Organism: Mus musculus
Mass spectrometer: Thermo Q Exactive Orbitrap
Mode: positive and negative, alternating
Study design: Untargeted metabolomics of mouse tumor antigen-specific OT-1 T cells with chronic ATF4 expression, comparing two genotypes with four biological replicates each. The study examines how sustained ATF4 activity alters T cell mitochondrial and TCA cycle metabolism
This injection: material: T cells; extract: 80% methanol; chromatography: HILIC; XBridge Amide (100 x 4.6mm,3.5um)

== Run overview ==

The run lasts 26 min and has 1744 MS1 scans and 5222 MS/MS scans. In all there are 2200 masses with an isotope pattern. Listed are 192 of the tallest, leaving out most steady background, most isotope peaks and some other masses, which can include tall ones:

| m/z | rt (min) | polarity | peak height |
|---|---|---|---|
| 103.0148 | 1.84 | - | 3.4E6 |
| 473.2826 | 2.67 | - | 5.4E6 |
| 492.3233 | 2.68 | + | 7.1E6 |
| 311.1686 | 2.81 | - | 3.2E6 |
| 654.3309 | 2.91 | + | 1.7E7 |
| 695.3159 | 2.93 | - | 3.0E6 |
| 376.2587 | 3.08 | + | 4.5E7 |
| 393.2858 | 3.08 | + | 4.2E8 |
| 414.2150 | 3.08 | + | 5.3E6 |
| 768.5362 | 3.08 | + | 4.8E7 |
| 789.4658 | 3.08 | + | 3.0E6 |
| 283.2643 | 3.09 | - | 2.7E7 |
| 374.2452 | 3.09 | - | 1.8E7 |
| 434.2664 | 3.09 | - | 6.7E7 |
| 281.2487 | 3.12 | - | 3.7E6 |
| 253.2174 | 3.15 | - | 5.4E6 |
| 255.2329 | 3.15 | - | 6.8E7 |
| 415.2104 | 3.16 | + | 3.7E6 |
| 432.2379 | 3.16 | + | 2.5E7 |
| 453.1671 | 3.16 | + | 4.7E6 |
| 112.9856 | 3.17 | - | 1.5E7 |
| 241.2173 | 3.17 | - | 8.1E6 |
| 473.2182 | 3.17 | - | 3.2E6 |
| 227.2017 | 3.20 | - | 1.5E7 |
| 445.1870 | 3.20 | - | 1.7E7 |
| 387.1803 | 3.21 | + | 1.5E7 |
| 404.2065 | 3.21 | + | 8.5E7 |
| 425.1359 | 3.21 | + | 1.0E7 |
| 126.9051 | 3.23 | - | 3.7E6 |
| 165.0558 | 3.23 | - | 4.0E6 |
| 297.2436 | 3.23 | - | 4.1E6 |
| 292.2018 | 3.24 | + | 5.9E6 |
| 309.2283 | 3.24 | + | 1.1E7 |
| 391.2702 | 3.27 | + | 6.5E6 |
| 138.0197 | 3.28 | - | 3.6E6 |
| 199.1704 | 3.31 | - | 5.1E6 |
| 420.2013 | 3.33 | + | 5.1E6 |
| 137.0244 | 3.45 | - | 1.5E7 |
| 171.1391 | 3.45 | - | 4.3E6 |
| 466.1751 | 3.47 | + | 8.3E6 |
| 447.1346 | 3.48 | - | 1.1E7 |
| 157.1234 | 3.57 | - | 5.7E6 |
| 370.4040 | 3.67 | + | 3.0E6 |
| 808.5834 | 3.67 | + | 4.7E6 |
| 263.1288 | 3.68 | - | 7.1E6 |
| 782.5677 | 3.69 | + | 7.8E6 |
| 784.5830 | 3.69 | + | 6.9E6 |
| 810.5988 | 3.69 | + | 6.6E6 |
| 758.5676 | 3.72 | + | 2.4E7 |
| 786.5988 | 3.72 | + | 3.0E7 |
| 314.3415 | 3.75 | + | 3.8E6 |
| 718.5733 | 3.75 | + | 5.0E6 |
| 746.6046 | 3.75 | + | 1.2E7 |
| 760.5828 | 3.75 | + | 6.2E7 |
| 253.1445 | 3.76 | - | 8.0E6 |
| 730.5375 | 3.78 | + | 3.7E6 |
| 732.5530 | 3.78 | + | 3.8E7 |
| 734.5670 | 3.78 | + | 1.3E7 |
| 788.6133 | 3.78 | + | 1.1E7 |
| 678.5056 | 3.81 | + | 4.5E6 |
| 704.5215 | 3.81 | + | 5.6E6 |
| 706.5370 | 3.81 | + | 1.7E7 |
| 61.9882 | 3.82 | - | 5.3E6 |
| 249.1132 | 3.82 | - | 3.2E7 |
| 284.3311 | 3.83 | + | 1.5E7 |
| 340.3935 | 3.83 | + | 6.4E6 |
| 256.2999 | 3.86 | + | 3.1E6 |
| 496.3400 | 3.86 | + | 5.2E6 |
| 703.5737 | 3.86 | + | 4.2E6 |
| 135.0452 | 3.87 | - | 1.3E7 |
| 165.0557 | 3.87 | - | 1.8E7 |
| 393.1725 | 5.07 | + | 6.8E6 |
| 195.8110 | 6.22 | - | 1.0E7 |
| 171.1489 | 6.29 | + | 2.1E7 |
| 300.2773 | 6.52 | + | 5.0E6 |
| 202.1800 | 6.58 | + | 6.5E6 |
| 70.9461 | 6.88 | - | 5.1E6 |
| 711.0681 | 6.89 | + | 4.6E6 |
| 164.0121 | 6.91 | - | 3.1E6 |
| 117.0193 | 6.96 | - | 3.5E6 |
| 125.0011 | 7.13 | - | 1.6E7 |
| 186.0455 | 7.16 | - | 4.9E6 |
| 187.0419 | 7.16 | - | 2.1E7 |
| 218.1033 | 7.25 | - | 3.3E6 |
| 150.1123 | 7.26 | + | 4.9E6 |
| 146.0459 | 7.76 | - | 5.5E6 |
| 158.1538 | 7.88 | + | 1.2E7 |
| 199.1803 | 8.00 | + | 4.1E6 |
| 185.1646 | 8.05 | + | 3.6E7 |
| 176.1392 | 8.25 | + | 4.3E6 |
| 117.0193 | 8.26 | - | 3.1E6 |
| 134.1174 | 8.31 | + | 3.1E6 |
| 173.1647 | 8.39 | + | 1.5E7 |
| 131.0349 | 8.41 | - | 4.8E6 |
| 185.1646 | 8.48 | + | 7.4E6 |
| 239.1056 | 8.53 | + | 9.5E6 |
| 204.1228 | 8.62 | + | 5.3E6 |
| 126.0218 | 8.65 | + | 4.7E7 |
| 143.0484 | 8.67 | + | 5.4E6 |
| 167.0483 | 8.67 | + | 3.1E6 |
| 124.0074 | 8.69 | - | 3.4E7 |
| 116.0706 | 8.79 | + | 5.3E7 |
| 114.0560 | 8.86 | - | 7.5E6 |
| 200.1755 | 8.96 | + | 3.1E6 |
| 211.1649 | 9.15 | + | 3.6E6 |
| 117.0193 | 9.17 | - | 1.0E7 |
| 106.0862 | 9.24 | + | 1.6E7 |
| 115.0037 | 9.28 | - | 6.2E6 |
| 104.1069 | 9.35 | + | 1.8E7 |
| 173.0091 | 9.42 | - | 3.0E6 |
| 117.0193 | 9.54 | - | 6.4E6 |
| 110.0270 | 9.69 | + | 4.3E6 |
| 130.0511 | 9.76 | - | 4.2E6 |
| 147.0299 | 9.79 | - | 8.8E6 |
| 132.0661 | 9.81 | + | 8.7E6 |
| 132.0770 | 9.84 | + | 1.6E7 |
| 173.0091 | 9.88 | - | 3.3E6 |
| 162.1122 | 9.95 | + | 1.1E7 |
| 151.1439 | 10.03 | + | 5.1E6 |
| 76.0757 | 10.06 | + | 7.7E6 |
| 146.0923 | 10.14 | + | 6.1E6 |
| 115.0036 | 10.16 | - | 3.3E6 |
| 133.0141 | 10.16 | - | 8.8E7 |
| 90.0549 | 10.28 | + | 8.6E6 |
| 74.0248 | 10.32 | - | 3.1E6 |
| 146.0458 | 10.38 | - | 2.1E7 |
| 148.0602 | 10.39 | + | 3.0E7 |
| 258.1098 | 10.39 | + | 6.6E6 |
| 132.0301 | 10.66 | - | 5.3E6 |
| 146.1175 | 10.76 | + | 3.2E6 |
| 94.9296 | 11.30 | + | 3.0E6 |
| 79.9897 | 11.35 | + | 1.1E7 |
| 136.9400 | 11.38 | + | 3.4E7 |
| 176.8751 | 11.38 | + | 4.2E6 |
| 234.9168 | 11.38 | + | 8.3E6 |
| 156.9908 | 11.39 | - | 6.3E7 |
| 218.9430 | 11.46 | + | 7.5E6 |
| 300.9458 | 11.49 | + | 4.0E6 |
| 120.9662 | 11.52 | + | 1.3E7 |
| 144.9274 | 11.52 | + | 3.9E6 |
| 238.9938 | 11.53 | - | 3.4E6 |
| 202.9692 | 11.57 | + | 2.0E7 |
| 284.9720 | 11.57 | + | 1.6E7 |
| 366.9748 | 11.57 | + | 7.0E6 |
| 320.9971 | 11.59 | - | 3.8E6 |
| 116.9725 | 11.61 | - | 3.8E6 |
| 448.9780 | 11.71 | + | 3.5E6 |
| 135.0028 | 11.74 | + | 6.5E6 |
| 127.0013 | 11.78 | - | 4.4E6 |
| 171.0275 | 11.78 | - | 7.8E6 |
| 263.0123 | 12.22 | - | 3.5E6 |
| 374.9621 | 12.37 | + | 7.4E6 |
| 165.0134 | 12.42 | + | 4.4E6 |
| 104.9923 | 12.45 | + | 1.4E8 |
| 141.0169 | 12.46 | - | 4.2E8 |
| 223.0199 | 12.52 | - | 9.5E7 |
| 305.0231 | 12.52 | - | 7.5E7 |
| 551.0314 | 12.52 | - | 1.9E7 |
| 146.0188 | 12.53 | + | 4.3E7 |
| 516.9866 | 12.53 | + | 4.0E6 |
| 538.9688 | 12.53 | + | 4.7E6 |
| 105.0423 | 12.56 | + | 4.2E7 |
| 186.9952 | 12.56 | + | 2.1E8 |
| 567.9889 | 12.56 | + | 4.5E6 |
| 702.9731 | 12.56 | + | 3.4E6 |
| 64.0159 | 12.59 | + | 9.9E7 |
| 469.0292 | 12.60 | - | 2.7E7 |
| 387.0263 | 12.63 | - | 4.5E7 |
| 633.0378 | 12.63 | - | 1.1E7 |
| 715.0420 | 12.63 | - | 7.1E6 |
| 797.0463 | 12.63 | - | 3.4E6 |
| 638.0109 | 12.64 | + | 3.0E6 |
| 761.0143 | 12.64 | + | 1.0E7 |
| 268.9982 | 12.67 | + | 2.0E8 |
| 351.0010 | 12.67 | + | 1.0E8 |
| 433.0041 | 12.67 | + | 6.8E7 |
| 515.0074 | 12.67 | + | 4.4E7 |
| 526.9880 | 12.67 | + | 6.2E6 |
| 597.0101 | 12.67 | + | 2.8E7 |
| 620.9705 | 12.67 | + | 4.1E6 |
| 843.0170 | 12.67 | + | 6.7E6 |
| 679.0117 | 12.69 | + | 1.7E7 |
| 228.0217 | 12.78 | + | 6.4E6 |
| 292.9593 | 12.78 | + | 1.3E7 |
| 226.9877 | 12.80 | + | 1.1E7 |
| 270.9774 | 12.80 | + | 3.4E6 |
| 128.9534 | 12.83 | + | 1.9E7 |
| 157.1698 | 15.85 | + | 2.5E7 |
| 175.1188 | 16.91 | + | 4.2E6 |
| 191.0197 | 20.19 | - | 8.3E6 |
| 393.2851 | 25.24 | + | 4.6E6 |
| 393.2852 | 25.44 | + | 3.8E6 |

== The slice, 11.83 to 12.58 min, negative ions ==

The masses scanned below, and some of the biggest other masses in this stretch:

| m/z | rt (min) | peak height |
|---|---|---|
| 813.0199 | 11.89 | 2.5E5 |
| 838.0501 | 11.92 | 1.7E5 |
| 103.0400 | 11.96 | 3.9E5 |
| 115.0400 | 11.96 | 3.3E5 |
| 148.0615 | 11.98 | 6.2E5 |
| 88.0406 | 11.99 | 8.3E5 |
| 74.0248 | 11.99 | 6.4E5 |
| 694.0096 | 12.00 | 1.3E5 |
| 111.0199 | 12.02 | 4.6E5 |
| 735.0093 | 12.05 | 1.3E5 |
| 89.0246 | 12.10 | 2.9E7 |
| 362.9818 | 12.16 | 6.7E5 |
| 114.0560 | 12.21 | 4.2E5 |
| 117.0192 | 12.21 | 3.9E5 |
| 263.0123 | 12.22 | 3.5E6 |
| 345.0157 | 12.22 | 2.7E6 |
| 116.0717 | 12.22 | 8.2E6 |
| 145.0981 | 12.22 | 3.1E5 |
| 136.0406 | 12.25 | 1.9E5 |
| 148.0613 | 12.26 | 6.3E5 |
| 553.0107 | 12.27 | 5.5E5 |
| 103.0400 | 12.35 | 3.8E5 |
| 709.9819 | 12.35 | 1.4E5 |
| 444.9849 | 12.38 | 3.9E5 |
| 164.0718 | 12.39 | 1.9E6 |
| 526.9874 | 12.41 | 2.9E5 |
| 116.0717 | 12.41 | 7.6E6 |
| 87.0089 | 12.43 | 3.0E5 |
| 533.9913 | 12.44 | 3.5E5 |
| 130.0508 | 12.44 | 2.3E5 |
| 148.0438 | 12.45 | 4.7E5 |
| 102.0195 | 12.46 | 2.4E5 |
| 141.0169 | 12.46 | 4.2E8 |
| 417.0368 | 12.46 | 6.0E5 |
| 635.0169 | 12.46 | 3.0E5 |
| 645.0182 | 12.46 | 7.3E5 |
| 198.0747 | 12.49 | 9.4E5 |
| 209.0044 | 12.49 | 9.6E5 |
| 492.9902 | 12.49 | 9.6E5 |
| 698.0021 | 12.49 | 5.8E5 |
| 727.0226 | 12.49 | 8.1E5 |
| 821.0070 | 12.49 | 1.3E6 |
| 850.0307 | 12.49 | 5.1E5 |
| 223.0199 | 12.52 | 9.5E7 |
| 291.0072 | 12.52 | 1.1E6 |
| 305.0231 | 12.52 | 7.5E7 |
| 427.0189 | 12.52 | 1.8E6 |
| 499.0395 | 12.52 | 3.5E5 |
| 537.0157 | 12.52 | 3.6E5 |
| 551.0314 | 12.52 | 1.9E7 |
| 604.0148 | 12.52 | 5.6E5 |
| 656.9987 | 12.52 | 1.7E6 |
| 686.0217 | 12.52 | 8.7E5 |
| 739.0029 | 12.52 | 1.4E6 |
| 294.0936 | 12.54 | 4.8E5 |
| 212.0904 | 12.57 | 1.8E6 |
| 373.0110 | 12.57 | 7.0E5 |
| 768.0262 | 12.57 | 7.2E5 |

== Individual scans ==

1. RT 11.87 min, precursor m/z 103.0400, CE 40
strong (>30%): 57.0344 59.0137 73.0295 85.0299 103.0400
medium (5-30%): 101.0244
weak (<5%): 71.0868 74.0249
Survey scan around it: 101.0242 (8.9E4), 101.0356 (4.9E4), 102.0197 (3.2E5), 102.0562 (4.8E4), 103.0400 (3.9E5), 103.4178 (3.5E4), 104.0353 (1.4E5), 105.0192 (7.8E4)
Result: The ion is C4H7O3-.

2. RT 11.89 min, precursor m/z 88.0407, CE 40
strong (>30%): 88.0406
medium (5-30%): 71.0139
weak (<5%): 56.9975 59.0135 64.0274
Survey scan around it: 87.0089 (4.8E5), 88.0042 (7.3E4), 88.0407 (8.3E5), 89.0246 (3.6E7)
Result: Assigned ions: 71.0139 C3H3O2-, 59.0135 C2H3O2-. The ion is C3H6NO2-.

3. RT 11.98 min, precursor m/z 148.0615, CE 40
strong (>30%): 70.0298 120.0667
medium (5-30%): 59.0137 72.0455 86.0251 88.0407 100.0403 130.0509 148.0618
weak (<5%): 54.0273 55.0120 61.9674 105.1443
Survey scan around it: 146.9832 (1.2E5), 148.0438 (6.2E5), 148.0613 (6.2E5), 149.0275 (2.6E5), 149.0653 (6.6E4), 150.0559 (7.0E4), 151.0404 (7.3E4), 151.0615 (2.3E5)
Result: Fragment formulas: 120.0667 C4H10NO3-, 88.0407 C3H6NO2-, 72.0455 C3H6NO-, 70.0298 C3H4NO-. The ion is C5H10NO4-.

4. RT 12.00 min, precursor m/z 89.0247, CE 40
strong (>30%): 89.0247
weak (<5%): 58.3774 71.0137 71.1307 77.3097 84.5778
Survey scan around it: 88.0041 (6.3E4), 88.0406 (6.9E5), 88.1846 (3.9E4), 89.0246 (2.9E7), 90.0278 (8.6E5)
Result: The ion is C3H5O3-. A better scan would help confirm this.

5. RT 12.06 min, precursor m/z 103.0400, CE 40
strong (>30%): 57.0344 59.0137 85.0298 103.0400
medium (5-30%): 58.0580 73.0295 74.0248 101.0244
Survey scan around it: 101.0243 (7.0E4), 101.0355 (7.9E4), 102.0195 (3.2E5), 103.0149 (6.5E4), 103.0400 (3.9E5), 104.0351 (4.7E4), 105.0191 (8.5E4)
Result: Fragments: 85.0298 C4H5O2-, 73.0295 C3H5O2-, 59.0137 C2H3O2-, 57.0344 C3H5O-. The ion is C4H7O3-.

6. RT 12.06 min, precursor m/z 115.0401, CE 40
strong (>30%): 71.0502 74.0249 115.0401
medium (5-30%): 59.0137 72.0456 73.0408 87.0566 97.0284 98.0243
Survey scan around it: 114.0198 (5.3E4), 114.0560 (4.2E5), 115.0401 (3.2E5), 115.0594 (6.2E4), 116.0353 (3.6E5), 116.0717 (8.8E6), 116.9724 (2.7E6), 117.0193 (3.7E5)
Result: Peaks explained: 71.0502 C4H7O-, 59.0137 C2H3O2-. The ion is C5H7O3-. Much of the strong signal is not assigned to this ion.

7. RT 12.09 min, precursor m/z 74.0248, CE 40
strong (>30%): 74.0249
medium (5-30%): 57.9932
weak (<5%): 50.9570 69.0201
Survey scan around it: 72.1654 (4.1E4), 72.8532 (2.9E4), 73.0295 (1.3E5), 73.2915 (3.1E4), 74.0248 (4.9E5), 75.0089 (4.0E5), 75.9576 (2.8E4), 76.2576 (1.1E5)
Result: Likely formula C2H5NO2 ([M-H]-, ion C2H4NO2-). Likely class: Carboxylic acids and derivatives.
Chance of each structure for C2H5NO2 [M-H]-:
- 0.41 Acetohydroxamic acid, CC(=O)NO
- 0.05 Glycine, NCC(=O)O
- 0.04 1-(hydroxyamino)ethenol, C=C(O)NO
- 0.50 other

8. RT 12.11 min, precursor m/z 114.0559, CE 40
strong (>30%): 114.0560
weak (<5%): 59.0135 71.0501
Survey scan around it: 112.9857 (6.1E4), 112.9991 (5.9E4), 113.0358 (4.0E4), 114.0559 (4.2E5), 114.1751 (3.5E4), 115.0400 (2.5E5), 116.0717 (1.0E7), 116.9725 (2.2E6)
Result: Assigned product ions: 71.0501 C4H7O-, 59.0135 C2H3O2-. Likely formula C5H9NO2 ([M-H]-, ion C5H8NO2-).

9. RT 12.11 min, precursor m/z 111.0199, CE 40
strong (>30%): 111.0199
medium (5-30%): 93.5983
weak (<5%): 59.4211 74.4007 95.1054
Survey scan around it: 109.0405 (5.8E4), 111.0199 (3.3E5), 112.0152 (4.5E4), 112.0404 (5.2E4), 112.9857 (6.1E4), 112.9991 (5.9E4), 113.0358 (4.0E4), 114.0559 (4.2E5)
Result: The ion is C4H3N2O2-. A better scan would help confirm this.

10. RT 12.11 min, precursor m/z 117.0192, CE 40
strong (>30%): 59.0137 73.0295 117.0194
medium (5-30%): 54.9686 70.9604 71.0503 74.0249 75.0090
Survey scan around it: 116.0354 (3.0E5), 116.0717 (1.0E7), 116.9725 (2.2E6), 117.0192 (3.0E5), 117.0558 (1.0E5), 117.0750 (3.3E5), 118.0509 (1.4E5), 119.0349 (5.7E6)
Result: The ion is C4H5O4-.

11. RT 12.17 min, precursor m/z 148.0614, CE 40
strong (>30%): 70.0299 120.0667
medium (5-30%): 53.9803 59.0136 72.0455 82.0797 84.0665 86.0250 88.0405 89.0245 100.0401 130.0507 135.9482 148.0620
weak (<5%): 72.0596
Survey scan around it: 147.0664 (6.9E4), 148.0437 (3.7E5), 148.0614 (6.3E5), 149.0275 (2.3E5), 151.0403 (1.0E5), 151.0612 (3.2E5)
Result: The ion is C5H10NO4-.

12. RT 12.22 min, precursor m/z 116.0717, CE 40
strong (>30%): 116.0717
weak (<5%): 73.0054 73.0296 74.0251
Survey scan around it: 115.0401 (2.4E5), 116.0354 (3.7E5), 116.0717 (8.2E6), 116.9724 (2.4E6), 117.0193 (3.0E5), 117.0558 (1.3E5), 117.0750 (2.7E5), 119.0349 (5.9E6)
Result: Fragment formulas: 74.0251 C2H4NO2-, 73.0296 C3H5O2-. The ion is C5H10NO2-.

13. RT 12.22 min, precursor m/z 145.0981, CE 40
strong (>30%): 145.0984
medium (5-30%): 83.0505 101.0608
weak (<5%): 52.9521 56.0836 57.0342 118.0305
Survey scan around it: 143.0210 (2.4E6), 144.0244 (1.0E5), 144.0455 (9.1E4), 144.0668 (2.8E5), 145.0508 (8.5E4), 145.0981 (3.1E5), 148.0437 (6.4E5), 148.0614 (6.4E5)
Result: Assigned ions: 101.0608 C5H9O2-, 83.0505 C5H7O-, 57.0342 C3H5O-. Likely formula C6H14N2O2 ([M-H]-, ion C6H13N2O2-).

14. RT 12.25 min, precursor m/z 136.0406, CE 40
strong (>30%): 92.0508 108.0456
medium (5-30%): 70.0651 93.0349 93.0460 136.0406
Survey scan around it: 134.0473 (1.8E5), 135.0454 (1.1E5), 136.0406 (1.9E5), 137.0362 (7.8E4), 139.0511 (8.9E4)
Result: Assigned ions: 108.0456 C6H6NO-, 93.0349 C6H5O-, 92.0508 C6H6N-. Likely formula C7H7NO2 ([M-H]-, ion C7H6NO2-).
Chance of each structure for C7H7NO2 [M-H]-:
- 0.05 2-Aminobenzoic acid, Nc1ccccc1C(=O)O
- 0.03 N-hydroxy-N-phenylformamide, O=CN(O)c1ccccc1
- 0.03 4-aminobenzoic acid, Nc1ccc(C(=O)O)cc1
- 0.89 other

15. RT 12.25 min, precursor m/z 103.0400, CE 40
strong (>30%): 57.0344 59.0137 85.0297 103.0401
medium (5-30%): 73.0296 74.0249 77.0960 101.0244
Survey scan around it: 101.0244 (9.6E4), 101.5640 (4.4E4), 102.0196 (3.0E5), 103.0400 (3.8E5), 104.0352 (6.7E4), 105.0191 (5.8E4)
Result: The ion is C4H7O3-.

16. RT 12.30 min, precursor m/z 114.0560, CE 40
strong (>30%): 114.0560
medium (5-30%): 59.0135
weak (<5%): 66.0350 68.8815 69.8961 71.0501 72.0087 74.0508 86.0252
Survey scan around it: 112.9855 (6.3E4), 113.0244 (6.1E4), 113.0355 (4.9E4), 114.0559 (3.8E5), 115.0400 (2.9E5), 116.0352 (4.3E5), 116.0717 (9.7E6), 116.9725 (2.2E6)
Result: Fragments: 86.0252 C3H4NO2-, 72.0087 C2H2NO2-, 71.0501 C4H7O-, 66.0350 C4H4N-, 59.0135 C2H3O2-. Likely formula C5H9NO2 ([M-H]-, ion C5H8NO2-).

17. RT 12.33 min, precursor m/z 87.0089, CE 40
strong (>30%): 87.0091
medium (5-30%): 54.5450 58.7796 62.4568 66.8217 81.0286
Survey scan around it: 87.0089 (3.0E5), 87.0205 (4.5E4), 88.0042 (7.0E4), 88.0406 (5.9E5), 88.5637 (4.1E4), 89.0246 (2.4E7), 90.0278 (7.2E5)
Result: Likely inorganic or metal-containing ion. A better scan would help confirm this.

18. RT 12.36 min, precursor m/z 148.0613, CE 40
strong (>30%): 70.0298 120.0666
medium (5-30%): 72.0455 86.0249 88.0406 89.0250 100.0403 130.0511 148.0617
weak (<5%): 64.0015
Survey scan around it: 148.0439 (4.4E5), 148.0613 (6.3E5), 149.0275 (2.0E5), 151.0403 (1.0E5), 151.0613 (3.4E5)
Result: Fragments: 120.0666 C4H10NO3-, 88.0406 C3H6NO2-, 72.0455 C3H6NO-, 70.0298 C3H4NO-. The ion is C5H10NO4-.

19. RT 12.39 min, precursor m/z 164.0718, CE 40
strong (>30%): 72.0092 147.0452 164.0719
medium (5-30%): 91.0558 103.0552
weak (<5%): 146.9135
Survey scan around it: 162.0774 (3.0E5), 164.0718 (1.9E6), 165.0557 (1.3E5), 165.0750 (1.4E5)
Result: Assigned product ions: 147.0452 C9H7O2-, 103.0552 C8H7-, 91.0558 C7H7-, 72.0092 C2H2NO2-. Likely Phenylalanine, NC(Cc1ccccc1)C(=O)O (C9H11NO2, [M-H]-). Likely class: Carboxylic acids and derivatives.
Chance of each structure for C9H11NO2 [M-H]-:
- 0.74 Phenylalanine, NC(Cc1ccccc1)C(=O)O
- 0.26 other

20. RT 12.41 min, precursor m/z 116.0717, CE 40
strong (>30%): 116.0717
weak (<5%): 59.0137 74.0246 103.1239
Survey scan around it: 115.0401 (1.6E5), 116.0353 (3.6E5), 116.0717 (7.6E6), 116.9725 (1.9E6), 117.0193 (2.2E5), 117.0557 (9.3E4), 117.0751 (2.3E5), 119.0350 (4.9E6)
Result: Fragment formulas: 74.0246 C2H4NO2-, 59.0137 C2H3O2-. The ion is C5H10NO2-.

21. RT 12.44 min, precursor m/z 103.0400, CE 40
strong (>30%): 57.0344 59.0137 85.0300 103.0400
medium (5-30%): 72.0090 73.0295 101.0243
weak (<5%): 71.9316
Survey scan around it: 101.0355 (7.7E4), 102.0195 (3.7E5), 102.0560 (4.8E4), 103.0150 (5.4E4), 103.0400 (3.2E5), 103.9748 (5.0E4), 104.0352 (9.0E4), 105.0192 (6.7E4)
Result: Fragments: 85.0300 C4H5O2-, 59.0137 C2H3O2-, 57.0344 C3H5O-. The ion is C4H7O3-.

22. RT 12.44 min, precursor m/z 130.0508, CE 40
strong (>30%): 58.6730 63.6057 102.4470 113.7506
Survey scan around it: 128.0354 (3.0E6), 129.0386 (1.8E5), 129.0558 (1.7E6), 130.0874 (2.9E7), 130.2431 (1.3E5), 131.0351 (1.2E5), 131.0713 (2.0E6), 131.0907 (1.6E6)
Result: The ion is C5H8NO3-. A better scan would help confirm this. The spectrum may be mixed.

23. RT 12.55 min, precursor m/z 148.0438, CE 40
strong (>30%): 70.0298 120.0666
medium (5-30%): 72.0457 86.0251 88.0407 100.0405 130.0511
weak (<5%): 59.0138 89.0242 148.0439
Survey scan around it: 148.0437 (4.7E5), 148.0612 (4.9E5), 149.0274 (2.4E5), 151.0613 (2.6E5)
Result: Fragments: 100.0405 C4H6NO2-, 86.0251 C3H4NO2-, 72.0457 C3H6NO-, 70.0298 C3H4NO-. The ion is C5H10NO2S-. Likely class: Carboxylic acids and derivatives. The spectrum may be mixed.

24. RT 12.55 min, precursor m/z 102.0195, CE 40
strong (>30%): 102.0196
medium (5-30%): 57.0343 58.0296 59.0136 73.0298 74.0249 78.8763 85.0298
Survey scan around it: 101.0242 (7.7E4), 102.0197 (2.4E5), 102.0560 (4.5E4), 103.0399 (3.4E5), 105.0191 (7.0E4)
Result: Assigned ions: 74.0249 C2H4NO2-, 59.0136 C2H3O2-, 58.0296 C2H4NO-. Tentatively N-formylglycine, O=CNCC(=O)O (C3H5NO3, [M-H]-). Likely class: Carboxylic acids and derivatives.
Chance of each structure for C3H5NO3 [M-H]-:
- 0.70 N-formylglycine, O=CNCC(=O)O
- 0.30 other

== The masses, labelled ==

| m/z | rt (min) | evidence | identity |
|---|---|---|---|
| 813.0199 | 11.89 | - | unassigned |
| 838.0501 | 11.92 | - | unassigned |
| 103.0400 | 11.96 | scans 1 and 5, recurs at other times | C4H7O3- (perhaps background, or a peak's tail) |
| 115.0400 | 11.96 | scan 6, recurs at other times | probably C5H7O3- (the spectrum may be mixed) (perhaps background, or a peak's tail) |
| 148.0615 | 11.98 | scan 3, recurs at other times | C5H10NO4- (perhaps background, or a peak's tail) |
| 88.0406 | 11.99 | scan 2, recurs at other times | C3H6NO2- (perhaps background, or a peak's tail) |
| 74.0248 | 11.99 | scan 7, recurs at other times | probably C2H5NO2 [M-H]- (perhaps background, or a peak's tail) |
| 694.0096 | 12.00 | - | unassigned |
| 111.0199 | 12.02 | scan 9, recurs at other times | probably C4H3N2O2- (perhaps background, or a peak's tail) |
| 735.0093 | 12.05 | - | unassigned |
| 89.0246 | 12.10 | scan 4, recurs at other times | probably C3H5O3- (perhaps background, or a peak's tail) |
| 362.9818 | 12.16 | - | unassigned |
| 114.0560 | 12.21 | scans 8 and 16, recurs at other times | probably C5H9NO2 [M-H]- (perhaps background, or a peak's tail) |
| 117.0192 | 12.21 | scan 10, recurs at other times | C4H5O4- (perhaps background, or a peak's tail) |
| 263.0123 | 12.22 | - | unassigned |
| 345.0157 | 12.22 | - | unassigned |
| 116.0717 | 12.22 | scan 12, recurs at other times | C5H10NO2- (perhaps background, or a peak's tail) |
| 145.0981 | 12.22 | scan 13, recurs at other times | probably C6H14N2O2 [M-H]- (perhaps background, or a peak's tail) |
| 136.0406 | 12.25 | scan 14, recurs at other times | probably C7H7NO2 [M-H]- (perhaps background, or a peak's tail) |
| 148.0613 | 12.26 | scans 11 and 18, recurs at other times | C5H10NO4- (perhaps background, or a peak's tail) |
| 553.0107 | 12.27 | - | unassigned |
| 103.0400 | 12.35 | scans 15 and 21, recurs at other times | C4H7O3- (perhaps background, or a peak's tail) |
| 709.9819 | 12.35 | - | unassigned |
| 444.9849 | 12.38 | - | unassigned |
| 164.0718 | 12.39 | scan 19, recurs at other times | likely Phenylalanine, C9H11NO2 [M-H]- (perhaps background, or a peak's tail) |
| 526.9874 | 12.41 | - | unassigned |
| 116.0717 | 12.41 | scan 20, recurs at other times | C5H10NO2- (perhaps background, or a peak's tail) |
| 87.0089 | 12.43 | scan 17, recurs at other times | probably an inorganic or metal-containing ion (perhaps background, or a peak's tail) |
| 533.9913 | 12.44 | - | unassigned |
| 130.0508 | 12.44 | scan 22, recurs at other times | probably C5H8NO3- (the spectrum may be mixed) (perhaps background, or a peak's tail) |
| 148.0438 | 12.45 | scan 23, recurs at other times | C5H10NO2S- (the spectrum may be mixed) (perhaps background, or a peak's tail) |
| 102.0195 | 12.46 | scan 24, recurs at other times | tentatively N-formylglycine, C3H5NO3 [M-H]- (perhaps background, or a peak's tail) |
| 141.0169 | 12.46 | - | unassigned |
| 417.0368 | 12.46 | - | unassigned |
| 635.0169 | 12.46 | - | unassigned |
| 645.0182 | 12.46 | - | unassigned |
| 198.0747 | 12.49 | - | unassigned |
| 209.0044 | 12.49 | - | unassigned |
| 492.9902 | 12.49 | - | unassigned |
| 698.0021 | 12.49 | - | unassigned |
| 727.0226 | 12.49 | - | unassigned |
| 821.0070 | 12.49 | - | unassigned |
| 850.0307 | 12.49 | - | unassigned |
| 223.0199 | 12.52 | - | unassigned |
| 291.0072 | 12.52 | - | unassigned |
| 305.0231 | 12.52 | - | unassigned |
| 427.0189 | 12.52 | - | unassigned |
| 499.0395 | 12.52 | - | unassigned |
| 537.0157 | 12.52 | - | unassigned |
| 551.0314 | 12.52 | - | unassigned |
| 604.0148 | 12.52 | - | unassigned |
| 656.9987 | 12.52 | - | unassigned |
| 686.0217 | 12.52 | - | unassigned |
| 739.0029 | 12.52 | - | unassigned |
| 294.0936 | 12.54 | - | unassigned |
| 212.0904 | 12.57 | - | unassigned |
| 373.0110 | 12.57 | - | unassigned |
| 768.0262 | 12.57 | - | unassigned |